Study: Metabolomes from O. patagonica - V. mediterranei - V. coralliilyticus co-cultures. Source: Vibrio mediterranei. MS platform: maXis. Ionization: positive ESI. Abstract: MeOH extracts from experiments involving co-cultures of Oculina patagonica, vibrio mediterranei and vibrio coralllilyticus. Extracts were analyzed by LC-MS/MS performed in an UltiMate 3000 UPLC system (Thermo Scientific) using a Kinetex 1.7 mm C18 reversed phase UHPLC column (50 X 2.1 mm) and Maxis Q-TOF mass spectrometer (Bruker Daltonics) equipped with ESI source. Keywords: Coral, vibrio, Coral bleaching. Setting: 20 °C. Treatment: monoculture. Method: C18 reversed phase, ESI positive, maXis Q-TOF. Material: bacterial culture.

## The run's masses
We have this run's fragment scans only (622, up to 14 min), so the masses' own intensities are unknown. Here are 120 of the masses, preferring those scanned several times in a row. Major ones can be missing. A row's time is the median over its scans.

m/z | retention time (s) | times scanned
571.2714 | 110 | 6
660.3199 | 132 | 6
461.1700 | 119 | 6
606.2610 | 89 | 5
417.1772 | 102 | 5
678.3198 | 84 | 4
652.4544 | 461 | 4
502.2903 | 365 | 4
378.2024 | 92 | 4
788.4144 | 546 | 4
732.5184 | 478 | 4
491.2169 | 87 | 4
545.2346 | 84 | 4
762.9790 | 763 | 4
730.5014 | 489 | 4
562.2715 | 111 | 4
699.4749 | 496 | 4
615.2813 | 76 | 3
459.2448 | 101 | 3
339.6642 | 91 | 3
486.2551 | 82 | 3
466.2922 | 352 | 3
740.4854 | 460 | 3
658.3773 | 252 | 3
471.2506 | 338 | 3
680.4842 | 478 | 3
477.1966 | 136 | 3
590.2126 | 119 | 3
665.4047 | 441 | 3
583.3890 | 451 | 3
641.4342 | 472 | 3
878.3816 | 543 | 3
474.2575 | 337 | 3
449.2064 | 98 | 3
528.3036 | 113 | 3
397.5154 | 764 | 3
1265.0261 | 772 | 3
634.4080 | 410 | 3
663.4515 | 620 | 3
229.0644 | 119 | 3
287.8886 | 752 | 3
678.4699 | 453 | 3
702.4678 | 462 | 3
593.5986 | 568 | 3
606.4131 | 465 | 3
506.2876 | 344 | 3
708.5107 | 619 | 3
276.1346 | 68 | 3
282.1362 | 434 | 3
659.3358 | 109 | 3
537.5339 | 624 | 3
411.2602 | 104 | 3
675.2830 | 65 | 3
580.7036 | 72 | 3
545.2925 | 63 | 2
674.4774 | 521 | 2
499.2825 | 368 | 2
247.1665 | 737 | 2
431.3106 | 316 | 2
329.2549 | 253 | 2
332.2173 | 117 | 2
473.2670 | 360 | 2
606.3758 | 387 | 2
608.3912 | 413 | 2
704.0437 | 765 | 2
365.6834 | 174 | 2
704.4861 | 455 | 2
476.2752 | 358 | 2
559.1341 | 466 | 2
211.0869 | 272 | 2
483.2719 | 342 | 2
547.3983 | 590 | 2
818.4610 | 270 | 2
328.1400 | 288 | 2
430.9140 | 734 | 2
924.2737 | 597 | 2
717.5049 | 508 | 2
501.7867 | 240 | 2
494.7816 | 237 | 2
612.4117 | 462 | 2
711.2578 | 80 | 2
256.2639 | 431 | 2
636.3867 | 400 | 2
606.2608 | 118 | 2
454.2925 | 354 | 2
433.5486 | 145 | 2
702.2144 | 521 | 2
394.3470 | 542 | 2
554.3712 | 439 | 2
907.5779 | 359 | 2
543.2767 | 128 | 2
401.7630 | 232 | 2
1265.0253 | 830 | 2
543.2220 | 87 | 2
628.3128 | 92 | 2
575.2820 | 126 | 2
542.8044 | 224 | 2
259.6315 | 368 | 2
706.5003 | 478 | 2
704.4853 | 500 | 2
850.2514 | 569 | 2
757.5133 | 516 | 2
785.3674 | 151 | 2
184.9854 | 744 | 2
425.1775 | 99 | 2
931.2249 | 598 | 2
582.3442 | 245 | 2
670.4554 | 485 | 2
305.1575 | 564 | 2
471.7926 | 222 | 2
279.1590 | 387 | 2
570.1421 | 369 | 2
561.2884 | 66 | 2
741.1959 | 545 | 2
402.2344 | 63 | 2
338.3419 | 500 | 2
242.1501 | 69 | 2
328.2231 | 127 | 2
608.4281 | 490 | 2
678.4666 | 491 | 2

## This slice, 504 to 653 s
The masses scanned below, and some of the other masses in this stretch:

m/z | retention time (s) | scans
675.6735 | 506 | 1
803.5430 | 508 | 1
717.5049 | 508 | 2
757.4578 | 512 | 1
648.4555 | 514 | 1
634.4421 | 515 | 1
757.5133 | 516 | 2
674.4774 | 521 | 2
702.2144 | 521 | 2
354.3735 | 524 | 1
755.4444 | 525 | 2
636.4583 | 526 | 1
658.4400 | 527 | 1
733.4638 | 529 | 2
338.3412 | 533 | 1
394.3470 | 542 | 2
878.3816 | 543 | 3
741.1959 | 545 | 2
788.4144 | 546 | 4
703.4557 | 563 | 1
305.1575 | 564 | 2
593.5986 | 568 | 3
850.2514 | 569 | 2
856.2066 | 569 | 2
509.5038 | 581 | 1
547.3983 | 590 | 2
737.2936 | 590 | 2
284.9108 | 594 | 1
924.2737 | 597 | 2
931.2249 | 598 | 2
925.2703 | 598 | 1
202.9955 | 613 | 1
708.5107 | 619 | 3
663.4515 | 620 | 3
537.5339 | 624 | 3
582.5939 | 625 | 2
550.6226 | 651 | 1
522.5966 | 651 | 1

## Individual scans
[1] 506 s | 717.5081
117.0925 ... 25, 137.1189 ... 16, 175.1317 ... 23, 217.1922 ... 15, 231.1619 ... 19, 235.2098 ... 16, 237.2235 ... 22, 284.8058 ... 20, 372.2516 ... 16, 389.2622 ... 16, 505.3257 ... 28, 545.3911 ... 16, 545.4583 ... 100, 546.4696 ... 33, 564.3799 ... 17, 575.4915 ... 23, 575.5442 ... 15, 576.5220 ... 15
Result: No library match. No formula scored well. Small ions: 117.0925 C6H13O2+.

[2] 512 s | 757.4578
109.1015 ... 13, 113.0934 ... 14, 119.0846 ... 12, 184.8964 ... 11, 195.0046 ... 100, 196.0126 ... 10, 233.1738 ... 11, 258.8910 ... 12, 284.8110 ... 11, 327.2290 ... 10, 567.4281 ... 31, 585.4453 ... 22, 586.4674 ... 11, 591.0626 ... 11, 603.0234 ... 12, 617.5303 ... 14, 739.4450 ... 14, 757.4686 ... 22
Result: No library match. No formula scored well. Mass differences fit H2O to 739.4450. Small ions: 109.1015 C8H13+.

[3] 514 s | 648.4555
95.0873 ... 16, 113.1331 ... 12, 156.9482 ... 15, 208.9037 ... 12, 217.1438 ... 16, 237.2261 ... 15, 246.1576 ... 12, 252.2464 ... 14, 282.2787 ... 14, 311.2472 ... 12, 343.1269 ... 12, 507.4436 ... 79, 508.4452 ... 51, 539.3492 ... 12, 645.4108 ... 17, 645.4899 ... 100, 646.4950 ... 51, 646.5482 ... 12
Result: PE 29:1, C34H66NO8P, [M+H]+; phosphatidylethanolamine by its class-specific fragments.
Peak assignments: 113.1331 C8H17+ | 217.1438 C11H21O4+ | 282.2787 C18H36NO+ | 507.4436 C32H59O4+ | 508.4452 C28H63NO4P+

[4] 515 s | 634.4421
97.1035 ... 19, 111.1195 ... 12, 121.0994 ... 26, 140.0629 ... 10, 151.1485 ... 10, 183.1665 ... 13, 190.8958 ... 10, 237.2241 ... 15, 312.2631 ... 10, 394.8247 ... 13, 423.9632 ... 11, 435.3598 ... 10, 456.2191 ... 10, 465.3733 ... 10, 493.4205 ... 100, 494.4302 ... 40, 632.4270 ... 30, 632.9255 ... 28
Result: Lipid: PE 28:1 (C33H64NO8P, [M+H]+).
Peak assignments: 151.1485 C11H19+ | 494.4302 C27H61NO4P+

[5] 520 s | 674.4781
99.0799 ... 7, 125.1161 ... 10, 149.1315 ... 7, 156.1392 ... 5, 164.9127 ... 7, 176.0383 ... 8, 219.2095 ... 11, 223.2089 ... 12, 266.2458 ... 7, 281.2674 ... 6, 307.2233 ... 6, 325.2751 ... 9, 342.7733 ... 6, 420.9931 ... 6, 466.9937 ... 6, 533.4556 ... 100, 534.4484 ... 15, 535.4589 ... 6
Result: Level 3: PE 31:2 | C36H68NO8P | [M+H]+.
Peak assignments: 99.0799 C6H11O+ | 149.1315 C11H17+ | 156.1392 C9H18NO+ | 219.2095 C16H27+ | 325.2751 C20H37O3+ | 533.4556 C34H61O4+

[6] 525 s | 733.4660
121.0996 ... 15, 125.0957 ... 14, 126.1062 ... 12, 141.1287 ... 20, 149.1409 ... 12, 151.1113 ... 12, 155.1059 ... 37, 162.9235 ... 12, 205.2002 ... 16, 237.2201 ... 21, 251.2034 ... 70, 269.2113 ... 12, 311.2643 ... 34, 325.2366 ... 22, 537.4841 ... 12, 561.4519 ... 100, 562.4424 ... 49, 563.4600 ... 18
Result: Ion formula probably C38H70O11P+.
Peak assignments: 125.0957 C8H13O+ | 141.1287 C9H17O+ | 151.1113 C10H15O+ | 155.1059 C9H15O2+ | 237.2201 C16H29O+ | 269.2113 C16H29O3+ | 325.2366 C19H33O4+ | 561.4519 C35H61O5+ | 563.4600 C35H64O3P+

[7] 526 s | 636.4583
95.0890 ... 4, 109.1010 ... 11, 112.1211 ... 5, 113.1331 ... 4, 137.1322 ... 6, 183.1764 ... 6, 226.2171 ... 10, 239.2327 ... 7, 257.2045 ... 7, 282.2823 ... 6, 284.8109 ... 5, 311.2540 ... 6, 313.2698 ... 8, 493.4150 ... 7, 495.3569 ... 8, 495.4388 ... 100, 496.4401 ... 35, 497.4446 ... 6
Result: Level 3: PE 28:0 | C33H66NO8P | [M+H]+.
Peak assignments: 109.1010 C8H13+ | 113.1331 C8H17+ | 137.1322 C10H17+ | 226.2171 C14H28NO+ | 495.4388 C31H59O4+

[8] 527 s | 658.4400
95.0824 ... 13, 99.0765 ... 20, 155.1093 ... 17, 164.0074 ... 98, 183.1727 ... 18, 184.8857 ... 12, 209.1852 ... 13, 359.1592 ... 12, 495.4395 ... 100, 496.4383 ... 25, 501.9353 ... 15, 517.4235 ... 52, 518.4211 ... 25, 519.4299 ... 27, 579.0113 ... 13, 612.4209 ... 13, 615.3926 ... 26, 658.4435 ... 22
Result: Elutes with scan 7, and the two masses fit one molecule, C33H66NO8P, as [M+H]+ there and [M+Na]+ here. The ion is then C33H66NNaO8P+.
Peak assignments: 164.0074 C2H8NNaO4P+ | 517.4235 C31H58NaO4+ | 658.4435 C33H66NNaO8P+ (precursor)

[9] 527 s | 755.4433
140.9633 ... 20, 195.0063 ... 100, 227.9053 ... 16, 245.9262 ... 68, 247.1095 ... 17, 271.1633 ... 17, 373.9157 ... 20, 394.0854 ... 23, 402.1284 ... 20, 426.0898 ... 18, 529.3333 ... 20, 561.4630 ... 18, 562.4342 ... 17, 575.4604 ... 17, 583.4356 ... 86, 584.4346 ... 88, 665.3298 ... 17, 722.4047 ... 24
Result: Ion formula probably C38H69NaO11P+.

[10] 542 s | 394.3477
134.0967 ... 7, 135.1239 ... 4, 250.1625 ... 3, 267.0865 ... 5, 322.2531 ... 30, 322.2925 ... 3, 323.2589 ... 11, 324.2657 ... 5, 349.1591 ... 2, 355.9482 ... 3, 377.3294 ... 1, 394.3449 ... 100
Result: Tentatively DODPA, CC(C)(C)CC(C)(C)c1ccc(Nc2ccc(C(C)(C)CC(C)(C)C)cc2)cc1 (C28H43N, [M+H]+). Likely class: Benzene and substituted derivatives. This scan alone may not settle the call.
Peak assignments: 134.0967 C9H12N+ | 322.2531 C23H32N+ | 394.3449 C28H44N+ (precursor)
Ranked candidates for C28H43N [M+H]+: DODPA, CC(C)(C)CC(C)(C)c1ccc(Nc2ccc(C(C)(C)CC(C)(C)C)cc2)cc1, p=0.66 | CCCCCC(C)(C)c1ccc(Nc2ccc(C(C)(C)CCCCC)cc2)cc1, p=0.11 | CCC(C)(C)C(C)(C)c1ccc(Nc2ccc(C(C)(C)C(C)(C)CC)cc2)cc1, p=0.04 | none of these, p=0.19

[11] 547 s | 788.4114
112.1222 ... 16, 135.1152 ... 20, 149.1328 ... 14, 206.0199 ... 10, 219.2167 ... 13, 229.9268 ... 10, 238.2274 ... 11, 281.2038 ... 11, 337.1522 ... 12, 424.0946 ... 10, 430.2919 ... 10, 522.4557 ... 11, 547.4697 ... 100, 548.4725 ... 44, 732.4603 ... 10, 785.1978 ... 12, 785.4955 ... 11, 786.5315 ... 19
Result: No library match. No formula scored well. Small ions: 149.1328 C11H17+.

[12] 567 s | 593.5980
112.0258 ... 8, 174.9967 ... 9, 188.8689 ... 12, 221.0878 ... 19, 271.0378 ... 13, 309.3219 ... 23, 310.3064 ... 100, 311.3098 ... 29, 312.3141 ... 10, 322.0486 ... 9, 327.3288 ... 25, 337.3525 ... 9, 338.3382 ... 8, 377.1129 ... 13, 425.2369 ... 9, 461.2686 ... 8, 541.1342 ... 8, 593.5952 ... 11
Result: Ion C38H77N2O2+, likely [M+H]+ of C38H76N2O2; structure open. Some main peaks are unassigned, so the spectrum may be mixed.

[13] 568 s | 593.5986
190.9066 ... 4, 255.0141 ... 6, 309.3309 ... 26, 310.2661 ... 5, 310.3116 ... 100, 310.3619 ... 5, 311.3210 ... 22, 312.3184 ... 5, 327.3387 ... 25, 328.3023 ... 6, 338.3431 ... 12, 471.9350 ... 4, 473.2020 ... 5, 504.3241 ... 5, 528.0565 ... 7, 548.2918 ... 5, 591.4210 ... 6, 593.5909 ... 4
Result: Tentatively CCCCCCCCCCCCCCCCCC(=O)NCCNC(=O)CCCCCCCCCCCCCCCCC or a related isomer (C38H76N2O2, [M+H]+). Likely class: Fatty Acyls.
Peak assignments: 310.3116 C20H40NO+ | 327.3387 C20H43N2O+ | 338.3431 C22H44NO+

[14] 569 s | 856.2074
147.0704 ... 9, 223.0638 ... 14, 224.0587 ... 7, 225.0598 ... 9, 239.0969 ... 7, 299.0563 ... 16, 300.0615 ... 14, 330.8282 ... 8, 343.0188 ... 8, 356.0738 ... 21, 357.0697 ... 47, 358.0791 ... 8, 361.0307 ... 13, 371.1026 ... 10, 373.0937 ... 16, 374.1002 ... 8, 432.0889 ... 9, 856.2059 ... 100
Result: Ion formula probably C42H40NaO18+. The selected precursor is its M+1 isotope peak.

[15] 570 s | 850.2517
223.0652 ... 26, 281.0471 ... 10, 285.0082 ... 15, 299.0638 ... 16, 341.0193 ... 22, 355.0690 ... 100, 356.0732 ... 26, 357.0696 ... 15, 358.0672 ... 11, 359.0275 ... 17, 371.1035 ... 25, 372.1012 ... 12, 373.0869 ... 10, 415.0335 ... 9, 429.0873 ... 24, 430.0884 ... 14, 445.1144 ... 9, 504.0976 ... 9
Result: Reads as siloxane background ion.

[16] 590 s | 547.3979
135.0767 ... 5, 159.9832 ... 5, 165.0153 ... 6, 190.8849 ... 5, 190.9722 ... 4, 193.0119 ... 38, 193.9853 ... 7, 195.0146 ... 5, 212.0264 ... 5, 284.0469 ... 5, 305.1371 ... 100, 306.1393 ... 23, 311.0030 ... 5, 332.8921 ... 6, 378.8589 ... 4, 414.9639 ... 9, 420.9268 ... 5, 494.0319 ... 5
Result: Ion C33H55O6+, likely [M+H]+ of C33H54O6; structure open. This scan alone may not settle the call.
Peak assignments: 193.0119 C9H5O5+ | 305.1371 C17H21O5+
Ranked candidates for C33H54O6 [M+H]+: Tris(2-ethylhexyl)trimellitate, CCCCC(CC)COC(=O)c1ccc(C(=O)OCC(CC)CCCC)c(C(=O)OCC(CC)CCCC)c1, p=0.34 | trioctyl benzene-1,2,4-tricarboxylate, CCCCCCCCOC(=O)c1ccc(C(=O)OCCCCCCCC)c(C(=O)OCCCCCCCC)c1, p=0.21 | CCCCCC(C)COC(=O)c1ccc(C(=O)OCCC(C)CCCC)c(C(=O)OCCCCC(C)CC)c1, p=0.03 | none of these, p=0.42

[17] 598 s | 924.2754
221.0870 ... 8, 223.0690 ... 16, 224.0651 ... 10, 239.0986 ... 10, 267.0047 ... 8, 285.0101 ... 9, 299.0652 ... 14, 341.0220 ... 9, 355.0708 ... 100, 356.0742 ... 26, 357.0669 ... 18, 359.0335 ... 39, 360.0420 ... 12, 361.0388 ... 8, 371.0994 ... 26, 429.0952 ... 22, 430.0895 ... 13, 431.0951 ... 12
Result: Reads as siloxane background ion.

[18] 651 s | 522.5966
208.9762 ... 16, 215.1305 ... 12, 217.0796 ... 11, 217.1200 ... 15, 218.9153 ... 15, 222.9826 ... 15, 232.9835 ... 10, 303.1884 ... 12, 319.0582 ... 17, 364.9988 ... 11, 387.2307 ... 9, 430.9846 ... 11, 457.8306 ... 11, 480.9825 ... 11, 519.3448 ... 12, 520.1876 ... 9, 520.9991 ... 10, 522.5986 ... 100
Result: Ion formula probably C36H76N+. Some main peaks are unassigned, so the spectrum may be mixed.

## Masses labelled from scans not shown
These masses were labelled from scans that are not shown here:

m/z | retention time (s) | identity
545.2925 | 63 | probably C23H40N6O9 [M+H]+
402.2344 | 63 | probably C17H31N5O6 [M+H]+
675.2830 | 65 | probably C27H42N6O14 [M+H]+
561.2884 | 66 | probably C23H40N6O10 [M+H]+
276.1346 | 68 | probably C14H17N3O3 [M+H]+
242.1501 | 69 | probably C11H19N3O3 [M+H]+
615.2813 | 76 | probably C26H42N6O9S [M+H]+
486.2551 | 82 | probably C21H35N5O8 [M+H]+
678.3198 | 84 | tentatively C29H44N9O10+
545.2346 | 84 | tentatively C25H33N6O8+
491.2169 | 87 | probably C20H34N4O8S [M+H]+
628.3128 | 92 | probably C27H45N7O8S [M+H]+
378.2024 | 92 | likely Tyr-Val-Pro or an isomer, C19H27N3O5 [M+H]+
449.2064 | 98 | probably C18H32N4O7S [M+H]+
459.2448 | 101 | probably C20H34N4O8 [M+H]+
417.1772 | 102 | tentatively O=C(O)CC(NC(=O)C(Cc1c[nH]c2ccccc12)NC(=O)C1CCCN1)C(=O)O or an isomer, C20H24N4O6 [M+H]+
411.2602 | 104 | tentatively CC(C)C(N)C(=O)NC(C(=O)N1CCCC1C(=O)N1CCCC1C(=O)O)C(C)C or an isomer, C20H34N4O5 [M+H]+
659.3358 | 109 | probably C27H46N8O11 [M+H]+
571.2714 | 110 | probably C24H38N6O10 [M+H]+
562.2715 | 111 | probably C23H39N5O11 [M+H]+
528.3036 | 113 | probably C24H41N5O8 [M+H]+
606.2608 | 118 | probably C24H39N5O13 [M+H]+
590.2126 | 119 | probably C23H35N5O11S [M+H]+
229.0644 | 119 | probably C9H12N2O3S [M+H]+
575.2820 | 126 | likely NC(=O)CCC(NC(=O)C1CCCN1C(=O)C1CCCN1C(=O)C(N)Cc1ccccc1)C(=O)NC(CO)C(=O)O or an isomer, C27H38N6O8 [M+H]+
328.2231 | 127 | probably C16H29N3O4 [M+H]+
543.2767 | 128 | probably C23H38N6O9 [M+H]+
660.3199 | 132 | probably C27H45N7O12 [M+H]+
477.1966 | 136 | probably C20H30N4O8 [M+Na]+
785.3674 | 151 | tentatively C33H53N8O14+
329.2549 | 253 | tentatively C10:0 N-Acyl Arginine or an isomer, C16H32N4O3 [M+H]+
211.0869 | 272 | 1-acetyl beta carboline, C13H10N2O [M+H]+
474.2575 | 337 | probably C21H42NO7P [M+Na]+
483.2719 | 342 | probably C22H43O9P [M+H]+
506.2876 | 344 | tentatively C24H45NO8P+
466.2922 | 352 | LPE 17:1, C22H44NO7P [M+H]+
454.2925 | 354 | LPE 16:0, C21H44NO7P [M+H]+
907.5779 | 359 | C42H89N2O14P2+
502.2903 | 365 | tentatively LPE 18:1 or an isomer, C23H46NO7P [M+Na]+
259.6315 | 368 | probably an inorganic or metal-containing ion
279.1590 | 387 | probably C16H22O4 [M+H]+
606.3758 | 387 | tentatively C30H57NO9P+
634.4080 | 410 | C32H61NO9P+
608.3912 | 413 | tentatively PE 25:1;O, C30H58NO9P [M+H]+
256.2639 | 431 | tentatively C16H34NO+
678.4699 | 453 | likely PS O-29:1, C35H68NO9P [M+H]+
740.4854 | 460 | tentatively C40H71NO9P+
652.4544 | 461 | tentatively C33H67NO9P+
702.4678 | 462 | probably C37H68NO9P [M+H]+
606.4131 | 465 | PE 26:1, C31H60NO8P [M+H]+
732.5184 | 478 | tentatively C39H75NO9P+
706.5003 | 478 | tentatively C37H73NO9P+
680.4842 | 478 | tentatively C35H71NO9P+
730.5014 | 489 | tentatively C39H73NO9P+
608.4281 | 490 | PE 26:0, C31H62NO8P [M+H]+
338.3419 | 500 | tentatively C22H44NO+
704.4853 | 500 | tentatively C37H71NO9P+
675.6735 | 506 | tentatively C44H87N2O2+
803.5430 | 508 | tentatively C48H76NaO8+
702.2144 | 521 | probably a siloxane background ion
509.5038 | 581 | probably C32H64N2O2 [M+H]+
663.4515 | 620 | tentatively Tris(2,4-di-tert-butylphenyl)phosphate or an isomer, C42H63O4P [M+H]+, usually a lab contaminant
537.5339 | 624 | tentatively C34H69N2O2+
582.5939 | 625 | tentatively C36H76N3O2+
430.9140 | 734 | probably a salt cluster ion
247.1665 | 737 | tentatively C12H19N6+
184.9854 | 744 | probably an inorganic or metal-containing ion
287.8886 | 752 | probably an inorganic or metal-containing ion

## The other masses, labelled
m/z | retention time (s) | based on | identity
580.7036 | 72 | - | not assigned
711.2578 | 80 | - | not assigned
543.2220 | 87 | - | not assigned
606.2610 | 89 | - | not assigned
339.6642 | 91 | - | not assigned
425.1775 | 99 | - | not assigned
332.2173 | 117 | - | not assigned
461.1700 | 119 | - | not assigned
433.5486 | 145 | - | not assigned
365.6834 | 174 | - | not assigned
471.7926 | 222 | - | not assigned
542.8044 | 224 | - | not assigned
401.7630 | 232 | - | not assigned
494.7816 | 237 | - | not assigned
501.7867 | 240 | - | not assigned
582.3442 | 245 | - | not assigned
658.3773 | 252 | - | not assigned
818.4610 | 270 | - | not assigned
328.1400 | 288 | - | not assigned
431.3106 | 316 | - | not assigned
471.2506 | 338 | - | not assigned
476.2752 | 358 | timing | probably [M+Na]+ of the molecule that gives 454.2925 (LPE 16:0)
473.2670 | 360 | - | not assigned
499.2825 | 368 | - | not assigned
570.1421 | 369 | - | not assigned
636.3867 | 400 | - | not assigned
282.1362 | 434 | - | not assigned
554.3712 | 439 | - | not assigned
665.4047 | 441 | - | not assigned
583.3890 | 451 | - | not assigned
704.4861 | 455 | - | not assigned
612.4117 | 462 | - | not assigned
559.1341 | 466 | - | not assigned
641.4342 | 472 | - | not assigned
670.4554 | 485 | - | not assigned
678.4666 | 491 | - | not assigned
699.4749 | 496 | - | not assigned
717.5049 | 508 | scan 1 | not assigned
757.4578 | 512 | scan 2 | not assigned
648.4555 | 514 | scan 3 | PE 29:1, C34H66NO8P [M+H]+
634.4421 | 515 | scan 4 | PE 28:1, C33H64NO8P [M+H]+
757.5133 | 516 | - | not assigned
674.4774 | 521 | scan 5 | PE 31:2, C36H68NO8P [M+H]+
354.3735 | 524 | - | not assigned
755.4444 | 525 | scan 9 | tentatively C38H69NaO11P+
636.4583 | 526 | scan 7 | PE 28:0, C33H66NO8P [M+H]+
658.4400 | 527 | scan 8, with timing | probably [M+Na]+ of the molecule that gives 636.4583 (PE 28:0)
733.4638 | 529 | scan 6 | tentatively C38H70O11P+
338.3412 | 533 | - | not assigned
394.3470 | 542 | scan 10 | tentatively DODPA, C28H43N [M+H]+, usually a lab contaminant
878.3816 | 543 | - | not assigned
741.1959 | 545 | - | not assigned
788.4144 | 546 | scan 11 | not assigned
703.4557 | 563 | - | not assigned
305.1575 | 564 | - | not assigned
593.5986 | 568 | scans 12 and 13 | tentatively CCCCCCCCCCCCCCCCCC(=O)NCCNC(=O)CCCCCCCCCCCCCCCCC or an isomer, C38H76N2O2 [M+H]+, usually a lab contaminant
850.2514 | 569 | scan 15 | probably a siloxane background ion
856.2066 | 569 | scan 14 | perhaps an isotope peak of C42H40NaO18+
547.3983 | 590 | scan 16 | probably C33H54O6 [M+H]+
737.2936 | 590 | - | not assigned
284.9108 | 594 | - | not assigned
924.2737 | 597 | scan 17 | probably a siloxane background ion
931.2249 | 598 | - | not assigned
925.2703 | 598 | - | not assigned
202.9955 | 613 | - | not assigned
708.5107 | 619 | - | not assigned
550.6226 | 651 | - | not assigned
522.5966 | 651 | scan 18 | tentatively C36H76N+ (the spectrum may be mixed)
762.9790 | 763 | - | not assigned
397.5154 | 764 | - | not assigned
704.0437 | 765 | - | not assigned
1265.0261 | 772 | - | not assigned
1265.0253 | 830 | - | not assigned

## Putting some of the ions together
- At 354 s, 2 masses probably come from one molecule, LPE 16:0 (C21H44NO7P): 454.2925 [M+H]+ and 476.2752 [M+Na]+.
- At 526 s, 2 masses probably come from one molecule, PE 28:0 (C33H66NO8P): 636.4583 [M+H]+ and 658.4400 [M+Na]+.